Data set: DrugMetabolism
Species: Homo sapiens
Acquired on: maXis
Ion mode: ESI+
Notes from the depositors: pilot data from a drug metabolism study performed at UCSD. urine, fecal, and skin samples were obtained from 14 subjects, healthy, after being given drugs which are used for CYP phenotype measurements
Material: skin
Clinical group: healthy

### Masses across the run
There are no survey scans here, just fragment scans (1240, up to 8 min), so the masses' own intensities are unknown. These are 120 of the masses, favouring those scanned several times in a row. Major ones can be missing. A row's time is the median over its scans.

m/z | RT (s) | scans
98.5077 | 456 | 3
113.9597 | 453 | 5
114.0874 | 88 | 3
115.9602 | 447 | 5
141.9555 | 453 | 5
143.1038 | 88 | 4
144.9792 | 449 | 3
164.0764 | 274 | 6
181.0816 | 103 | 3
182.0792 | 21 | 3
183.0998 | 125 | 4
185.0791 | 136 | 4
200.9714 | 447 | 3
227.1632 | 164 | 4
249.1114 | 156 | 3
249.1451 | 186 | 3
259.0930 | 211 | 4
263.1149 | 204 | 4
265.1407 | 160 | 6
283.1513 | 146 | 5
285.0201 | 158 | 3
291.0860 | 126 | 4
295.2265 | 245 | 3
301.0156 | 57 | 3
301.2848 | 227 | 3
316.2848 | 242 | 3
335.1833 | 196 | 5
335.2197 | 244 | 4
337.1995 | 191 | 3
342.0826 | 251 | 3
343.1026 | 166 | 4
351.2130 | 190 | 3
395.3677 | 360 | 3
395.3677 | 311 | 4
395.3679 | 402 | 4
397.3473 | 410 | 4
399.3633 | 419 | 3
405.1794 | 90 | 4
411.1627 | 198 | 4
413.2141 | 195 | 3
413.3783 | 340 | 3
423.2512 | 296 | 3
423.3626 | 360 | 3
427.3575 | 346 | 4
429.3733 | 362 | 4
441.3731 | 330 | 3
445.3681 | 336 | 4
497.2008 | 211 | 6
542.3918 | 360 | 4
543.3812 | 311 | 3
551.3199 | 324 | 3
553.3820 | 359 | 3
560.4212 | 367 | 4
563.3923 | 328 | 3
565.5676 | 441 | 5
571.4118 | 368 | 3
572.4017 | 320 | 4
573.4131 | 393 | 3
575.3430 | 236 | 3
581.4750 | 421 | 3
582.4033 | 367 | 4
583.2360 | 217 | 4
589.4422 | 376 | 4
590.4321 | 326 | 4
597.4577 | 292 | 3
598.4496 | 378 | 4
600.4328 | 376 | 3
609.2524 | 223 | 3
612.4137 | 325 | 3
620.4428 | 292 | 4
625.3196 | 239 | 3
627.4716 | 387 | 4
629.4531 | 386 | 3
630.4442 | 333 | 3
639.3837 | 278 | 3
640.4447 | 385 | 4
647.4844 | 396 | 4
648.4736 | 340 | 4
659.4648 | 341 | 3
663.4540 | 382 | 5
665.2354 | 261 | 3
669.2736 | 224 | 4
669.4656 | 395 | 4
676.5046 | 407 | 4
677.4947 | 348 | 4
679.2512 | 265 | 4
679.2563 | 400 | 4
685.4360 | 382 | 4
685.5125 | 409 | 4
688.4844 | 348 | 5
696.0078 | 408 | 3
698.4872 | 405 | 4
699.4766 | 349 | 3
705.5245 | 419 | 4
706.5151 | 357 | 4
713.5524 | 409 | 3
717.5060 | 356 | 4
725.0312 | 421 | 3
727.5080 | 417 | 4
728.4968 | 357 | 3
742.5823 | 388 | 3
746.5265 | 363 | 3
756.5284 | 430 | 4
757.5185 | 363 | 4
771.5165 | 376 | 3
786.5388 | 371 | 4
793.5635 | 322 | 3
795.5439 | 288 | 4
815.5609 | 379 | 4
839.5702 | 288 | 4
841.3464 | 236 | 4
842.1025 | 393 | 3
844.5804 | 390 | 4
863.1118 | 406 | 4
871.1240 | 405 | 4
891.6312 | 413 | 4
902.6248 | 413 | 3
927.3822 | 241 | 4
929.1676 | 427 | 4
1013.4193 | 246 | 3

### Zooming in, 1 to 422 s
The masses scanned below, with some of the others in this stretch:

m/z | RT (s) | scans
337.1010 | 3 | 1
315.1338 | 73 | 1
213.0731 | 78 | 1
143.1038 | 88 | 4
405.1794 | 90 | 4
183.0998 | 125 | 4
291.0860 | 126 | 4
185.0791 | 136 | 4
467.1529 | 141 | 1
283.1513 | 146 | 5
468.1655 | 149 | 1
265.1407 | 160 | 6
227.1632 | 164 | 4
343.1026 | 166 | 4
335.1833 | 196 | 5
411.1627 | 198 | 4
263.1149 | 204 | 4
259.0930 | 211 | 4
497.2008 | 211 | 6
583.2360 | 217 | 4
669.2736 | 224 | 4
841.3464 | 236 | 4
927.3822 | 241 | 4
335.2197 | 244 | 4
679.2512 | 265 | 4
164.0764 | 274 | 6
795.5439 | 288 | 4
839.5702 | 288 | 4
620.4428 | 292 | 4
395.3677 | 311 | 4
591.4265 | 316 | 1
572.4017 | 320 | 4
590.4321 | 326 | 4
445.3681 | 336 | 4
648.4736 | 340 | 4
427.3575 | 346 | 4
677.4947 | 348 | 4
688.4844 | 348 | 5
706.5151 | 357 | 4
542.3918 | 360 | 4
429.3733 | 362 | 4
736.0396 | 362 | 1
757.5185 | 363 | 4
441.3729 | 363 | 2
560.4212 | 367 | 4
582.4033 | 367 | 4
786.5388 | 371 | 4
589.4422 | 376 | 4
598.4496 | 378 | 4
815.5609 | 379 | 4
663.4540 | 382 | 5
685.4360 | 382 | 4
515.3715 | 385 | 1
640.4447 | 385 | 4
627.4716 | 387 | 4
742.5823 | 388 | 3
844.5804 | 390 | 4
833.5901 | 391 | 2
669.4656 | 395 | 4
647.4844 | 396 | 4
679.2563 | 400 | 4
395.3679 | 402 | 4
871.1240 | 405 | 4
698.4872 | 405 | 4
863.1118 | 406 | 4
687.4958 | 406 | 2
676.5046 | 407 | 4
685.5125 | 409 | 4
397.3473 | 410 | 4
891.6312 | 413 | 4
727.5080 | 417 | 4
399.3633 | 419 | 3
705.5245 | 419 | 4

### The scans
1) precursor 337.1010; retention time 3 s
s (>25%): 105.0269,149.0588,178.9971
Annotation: Tentative composition C18H18NaO5+. Another ion of the same compound would help confirm this.

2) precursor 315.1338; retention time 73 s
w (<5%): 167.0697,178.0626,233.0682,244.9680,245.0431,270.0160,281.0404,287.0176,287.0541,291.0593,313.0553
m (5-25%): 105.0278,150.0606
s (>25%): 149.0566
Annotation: Tentative formulas, best first: C17H19N2O4+, score 0.55. Top candidate: [M+H]+ of C17H18N2O4. Under C17H19N2O4+: fragment formulas: 149.0566 C4H9N2O4+, 105.0278 C2H5N2O3+.

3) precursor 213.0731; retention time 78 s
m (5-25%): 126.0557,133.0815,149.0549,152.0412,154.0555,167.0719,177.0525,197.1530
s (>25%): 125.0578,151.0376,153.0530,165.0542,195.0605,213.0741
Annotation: Losses from the precursor: H2O to 195.0605, 2 H2O to 177.0525, C2H4O2 to 153.0530. Tentative composition C8H14NaO5+.

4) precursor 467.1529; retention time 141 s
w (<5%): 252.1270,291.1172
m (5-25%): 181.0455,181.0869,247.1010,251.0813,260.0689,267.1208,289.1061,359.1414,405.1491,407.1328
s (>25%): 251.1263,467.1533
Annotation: Losses from the precursor: C2H4O2 to 407.1328, C6H8O6 to 291.1172.

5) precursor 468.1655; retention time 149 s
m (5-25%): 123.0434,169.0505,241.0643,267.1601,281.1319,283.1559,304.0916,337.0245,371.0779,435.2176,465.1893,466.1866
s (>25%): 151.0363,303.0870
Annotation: Tentative formulas, best first: C20H31NNaO8S+, score 0.09.

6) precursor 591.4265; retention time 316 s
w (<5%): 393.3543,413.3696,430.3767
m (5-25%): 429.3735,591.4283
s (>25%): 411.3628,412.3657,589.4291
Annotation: C35H59O7+; most likely C35H58O7 as [M+H]+. No structure assigned. (p = 0.95).
Ranked candidates for C35H58O7 [M+H]+:
  CCC(CCC(C)C1CCC2C3C(=O)C=C4CC(OC5OC(CO)C(O)C(O)C5O)CCC4(C)C3CCC12C)C(C)C 0.47
  something else 0.53

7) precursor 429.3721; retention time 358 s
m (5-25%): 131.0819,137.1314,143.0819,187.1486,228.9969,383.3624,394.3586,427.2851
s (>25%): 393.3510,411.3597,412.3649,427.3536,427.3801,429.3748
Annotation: Fragment formulas: 411.3597 C29H47O+, 393.3510 C29H45+, 137.1314 C10H17+. Composition C29H49O2+; not identified further. (p = 0.95)

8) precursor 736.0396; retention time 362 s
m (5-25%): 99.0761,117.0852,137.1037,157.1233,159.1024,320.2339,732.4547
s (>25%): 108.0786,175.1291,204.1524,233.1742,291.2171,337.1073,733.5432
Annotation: By mass alone: 157.1233 C9H17O2+.

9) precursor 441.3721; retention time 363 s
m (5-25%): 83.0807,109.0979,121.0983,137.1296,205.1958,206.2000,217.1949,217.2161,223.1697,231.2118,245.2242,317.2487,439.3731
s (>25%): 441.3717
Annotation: Peaks explained: 317.2487 C21H33O2+, 245.2242 C18H29+, 223.1697 C14H23O2+, 205.1958 C15H25+. Composition C30H49O2+; not identified further. (p = 0.96)

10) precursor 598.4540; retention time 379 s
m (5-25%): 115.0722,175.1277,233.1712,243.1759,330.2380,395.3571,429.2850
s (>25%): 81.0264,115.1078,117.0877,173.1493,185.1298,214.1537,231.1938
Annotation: Tentative composition C30H64NO10+. This scan alone may not settle the call. Much of the strong signal is not assigned to this ion.

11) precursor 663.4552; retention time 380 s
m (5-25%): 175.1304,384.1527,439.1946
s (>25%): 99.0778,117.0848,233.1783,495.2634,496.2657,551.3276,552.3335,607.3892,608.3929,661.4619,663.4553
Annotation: Losses from the precursor: C4H8 to 607.3892. Assigned product ions: 607.3892 C38H56O4P+, 551.3276 C34H48O4P+, 495.2634 C30H40O4P+. Tentatively Tris(2,4-di-tert-butylphenyl)phosphate, CC(C)(C)c1ccc(OP(=O)(Oc2ccc(C(C)(C)C)cc2C(C)(C)C)Oc2ccc(C(C)(C)C)cc2C(C)(C)C)c(C(C)(C)C)c1 or a related isomer (C42H63O4P, [M+H]+).

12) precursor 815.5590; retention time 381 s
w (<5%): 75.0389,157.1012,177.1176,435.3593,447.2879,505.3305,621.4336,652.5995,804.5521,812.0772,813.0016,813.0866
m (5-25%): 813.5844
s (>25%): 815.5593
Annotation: Tentative composition C46H81NaO8P+. Another ion of the same compound would help confirm this.

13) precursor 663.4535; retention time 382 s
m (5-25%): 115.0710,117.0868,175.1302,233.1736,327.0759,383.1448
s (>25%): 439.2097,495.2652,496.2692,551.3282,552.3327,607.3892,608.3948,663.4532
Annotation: Assigned product ions: 607.3892 C38H56O4P+, 551.3282 C34H48O4P+, 495.2652 C30H40O4P+. C42H63O4P, [M+H]+: Tris(2,4-di-tert-butylphenyl)phosphate or an isomer (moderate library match). CC(C)(C)c1ccc(OP(=O)(Oc2ccc(C(C)(C)C)cc2C(C)(C)C)Oc2ccc(C(C)(C)C)cc2C(C)(C)C)c(C(C)(C)C)c1. Belongs to Organic acids and derivatives > Organic phosphoric acids and derivatives.

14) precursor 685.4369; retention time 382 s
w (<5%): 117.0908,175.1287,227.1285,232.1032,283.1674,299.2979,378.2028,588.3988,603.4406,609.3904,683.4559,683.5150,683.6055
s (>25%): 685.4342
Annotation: Elutes with scan 11, and the two masses fit one molecule, C42H63O4P, as [M+H]+ there and [M+Na]+ here. So this ion is probably C42H63NaO4P+.

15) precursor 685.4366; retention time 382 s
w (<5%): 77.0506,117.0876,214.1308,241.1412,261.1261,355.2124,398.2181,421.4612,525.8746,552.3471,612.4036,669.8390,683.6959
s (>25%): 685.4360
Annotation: Comes out with scan 11, and together they fit one molecule, C42H63O4P, as [M+H]+ there and [M+Na]+ here. That would make the ion C42H63NaO4P+.

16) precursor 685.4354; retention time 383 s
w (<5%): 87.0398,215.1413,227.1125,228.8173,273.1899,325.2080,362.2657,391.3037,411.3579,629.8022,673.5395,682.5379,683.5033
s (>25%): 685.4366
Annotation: Appears at about the same time as scan 11, and together they fit one molecule, C42H63O4P, as [M+H]+ there and [M+Na]+ here. That would make the ion C42H63NaO4P+.

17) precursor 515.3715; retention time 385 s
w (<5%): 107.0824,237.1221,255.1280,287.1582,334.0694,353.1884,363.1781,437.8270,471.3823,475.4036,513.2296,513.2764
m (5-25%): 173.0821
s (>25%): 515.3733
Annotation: Losses from the precursor: CO2 to 471.3823. Tentative composition C30H52NaO5+. Another ion of the same compound would help confirm this.

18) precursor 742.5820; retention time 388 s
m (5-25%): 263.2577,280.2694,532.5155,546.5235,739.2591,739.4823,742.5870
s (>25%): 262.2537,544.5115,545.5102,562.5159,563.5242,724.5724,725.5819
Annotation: Assigned product ions: 724.5724 C42H78NO8+, 262.2537 C18H32N+. C42H80NO9+; most likely C42H79NO9 as [M+H]+. No structure assigned. (p = 0.93) Likely class: Sphingolipids.

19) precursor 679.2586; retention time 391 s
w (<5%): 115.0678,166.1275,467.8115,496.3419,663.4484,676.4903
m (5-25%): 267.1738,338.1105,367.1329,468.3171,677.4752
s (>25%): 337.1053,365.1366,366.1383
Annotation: No confident match or formula.

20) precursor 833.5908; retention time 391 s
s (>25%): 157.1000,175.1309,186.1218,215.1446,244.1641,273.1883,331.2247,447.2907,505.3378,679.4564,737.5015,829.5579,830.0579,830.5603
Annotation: Tentative composition C48H83NO8P+. The selected precursor is its M+1 isotope peak. (p = 0.65)

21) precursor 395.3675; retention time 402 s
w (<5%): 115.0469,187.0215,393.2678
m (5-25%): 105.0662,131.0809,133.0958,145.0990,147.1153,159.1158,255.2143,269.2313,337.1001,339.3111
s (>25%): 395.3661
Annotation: Tentative composition C29H47+. This scan alone may not settle the call.

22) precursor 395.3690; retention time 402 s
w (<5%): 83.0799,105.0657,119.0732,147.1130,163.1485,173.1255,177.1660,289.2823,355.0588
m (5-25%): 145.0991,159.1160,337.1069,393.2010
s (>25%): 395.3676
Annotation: Tentative composition C29H47+. This scan alone may not settle the call.

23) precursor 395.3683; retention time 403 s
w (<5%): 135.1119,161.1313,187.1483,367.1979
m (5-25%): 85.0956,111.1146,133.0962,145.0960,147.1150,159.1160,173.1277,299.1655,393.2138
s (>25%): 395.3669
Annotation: Tentative composition C29H47+. This scan alone may not settle the call.

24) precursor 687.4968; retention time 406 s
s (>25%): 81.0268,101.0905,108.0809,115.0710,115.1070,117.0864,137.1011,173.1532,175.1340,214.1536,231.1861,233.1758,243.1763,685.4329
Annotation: By mass alone: 108.0809 C7H10N+.

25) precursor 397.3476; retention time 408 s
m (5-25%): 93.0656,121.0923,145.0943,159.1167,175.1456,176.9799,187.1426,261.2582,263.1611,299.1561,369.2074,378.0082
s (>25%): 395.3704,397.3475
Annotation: Tentative composition C28H45O+. This scan alone may not settle the call.

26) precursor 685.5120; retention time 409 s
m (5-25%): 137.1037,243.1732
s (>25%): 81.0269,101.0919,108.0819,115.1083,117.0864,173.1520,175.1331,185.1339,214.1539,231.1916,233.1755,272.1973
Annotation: By mass alone: 108.0819 C7H10N+.

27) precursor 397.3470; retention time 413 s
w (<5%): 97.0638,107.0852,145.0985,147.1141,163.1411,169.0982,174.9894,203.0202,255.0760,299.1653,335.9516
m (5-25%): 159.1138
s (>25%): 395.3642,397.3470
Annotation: Composition C28H45O+; not identified further. This scan alone may not settle the call.

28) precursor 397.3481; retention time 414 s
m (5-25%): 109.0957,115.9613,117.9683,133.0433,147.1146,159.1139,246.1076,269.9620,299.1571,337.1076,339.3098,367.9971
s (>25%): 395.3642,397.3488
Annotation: Tentative composition C28H45O+. This scan alone may not settle the call.

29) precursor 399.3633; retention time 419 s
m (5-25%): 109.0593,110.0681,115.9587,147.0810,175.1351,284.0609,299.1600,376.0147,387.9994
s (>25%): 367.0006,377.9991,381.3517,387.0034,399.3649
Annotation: Losses from the precursor: H2O to 381.3517. Tentative composition C28H47O+. This scan alone may not settle the call. Much of the strong signal is not assigned to this ion.

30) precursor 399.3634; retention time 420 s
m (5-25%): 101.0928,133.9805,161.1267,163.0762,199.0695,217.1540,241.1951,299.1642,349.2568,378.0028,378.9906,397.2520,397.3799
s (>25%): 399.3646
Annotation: Tentative composition C28H47O+. This scan alone may not settle the call.

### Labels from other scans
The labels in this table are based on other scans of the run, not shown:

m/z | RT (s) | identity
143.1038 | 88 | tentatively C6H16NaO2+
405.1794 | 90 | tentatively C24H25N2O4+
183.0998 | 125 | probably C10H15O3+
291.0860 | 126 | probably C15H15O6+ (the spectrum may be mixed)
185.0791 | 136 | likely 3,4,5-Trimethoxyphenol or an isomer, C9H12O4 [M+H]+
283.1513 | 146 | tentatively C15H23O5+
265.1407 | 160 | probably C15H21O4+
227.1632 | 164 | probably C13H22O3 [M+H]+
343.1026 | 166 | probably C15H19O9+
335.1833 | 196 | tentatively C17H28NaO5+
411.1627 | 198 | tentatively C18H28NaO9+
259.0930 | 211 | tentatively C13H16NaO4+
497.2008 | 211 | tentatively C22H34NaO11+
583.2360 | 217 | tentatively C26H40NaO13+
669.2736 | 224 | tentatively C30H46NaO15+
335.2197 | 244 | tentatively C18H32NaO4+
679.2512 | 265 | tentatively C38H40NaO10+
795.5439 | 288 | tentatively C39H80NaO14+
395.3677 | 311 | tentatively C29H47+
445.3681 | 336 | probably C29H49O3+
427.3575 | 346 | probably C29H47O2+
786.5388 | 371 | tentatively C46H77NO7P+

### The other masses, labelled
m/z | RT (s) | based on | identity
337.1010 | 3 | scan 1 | tentatively C18H18NaO5+
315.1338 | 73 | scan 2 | no label
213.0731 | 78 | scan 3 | tentatively C8H14NaO5+
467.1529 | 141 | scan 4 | no label
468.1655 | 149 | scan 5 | no label
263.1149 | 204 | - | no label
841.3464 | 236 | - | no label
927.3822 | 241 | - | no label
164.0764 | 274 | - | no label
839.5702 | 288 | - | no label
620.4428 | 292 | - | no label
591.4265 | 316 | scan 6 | probably C35H58O7 [M+H]+
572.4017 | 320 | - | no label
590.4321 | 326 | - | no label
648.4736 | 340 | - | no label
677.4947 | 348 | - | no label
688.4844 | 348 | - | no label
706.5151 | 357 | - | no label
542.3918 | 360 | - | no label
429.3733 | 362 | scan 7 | C29H49O2+
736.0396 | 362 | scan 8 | no label
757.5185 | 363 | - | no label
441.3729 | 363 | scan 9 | C30H49O2+
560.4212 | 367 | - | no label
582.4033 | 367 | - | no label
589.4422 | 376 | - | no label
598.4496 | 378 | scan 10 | tentatively C30H64NO10+ (the spectrum may be mixed)
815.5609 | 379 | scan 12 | tentatively C46H81NaO8P+
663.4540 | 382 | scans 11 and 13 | tentatively Tris(2,4-di-tert-butylphenyl)phosphate or an isomer, C42H63O4P [M+H]+, usually a lab contaminant
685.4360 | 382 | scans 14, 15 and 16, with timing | probably [M+Na]+ of the molecule that gives 663.4540 (tentatively Tris(2,4-di-tert-butylphenyl)phosphate or an isomer), usually a lab contaminant
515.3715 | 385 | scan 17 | tentatively C30H52NaO5+
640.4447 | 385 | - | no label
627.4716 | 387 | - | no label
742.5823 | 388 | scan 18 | probably C42H79NO9 [M+H]+
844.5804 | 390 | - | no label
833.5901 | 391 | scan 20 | perhaps an isotope peak of C48H83NO8P+
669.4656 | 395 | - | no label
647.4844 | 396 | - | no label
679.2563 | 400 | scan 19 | no label
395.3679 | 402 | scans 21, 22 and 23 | tentatively C29H47+
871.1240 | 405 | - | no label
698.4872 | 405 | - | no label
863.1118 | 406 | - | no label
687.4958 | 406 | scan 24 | no label
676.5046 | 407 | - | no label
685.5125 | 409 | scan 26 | no label
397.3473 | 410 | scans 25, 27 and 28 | tentatively C28H45O+
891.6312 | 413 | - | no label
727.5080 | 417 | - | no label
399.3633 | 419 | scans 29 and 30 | tentatively C28H47O+ (the spectrum may be mixed)
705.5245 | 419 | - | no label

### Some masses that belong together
- At 382 s, 2 masses probably come from one molecule, tentatively Tris(2,4-di-tert-butylphenyl)phosphate or an isomer (C42H63O4P), usually a lab contaminant: 663.4540 [M+H]+ and 685.4360 [M+Na]+.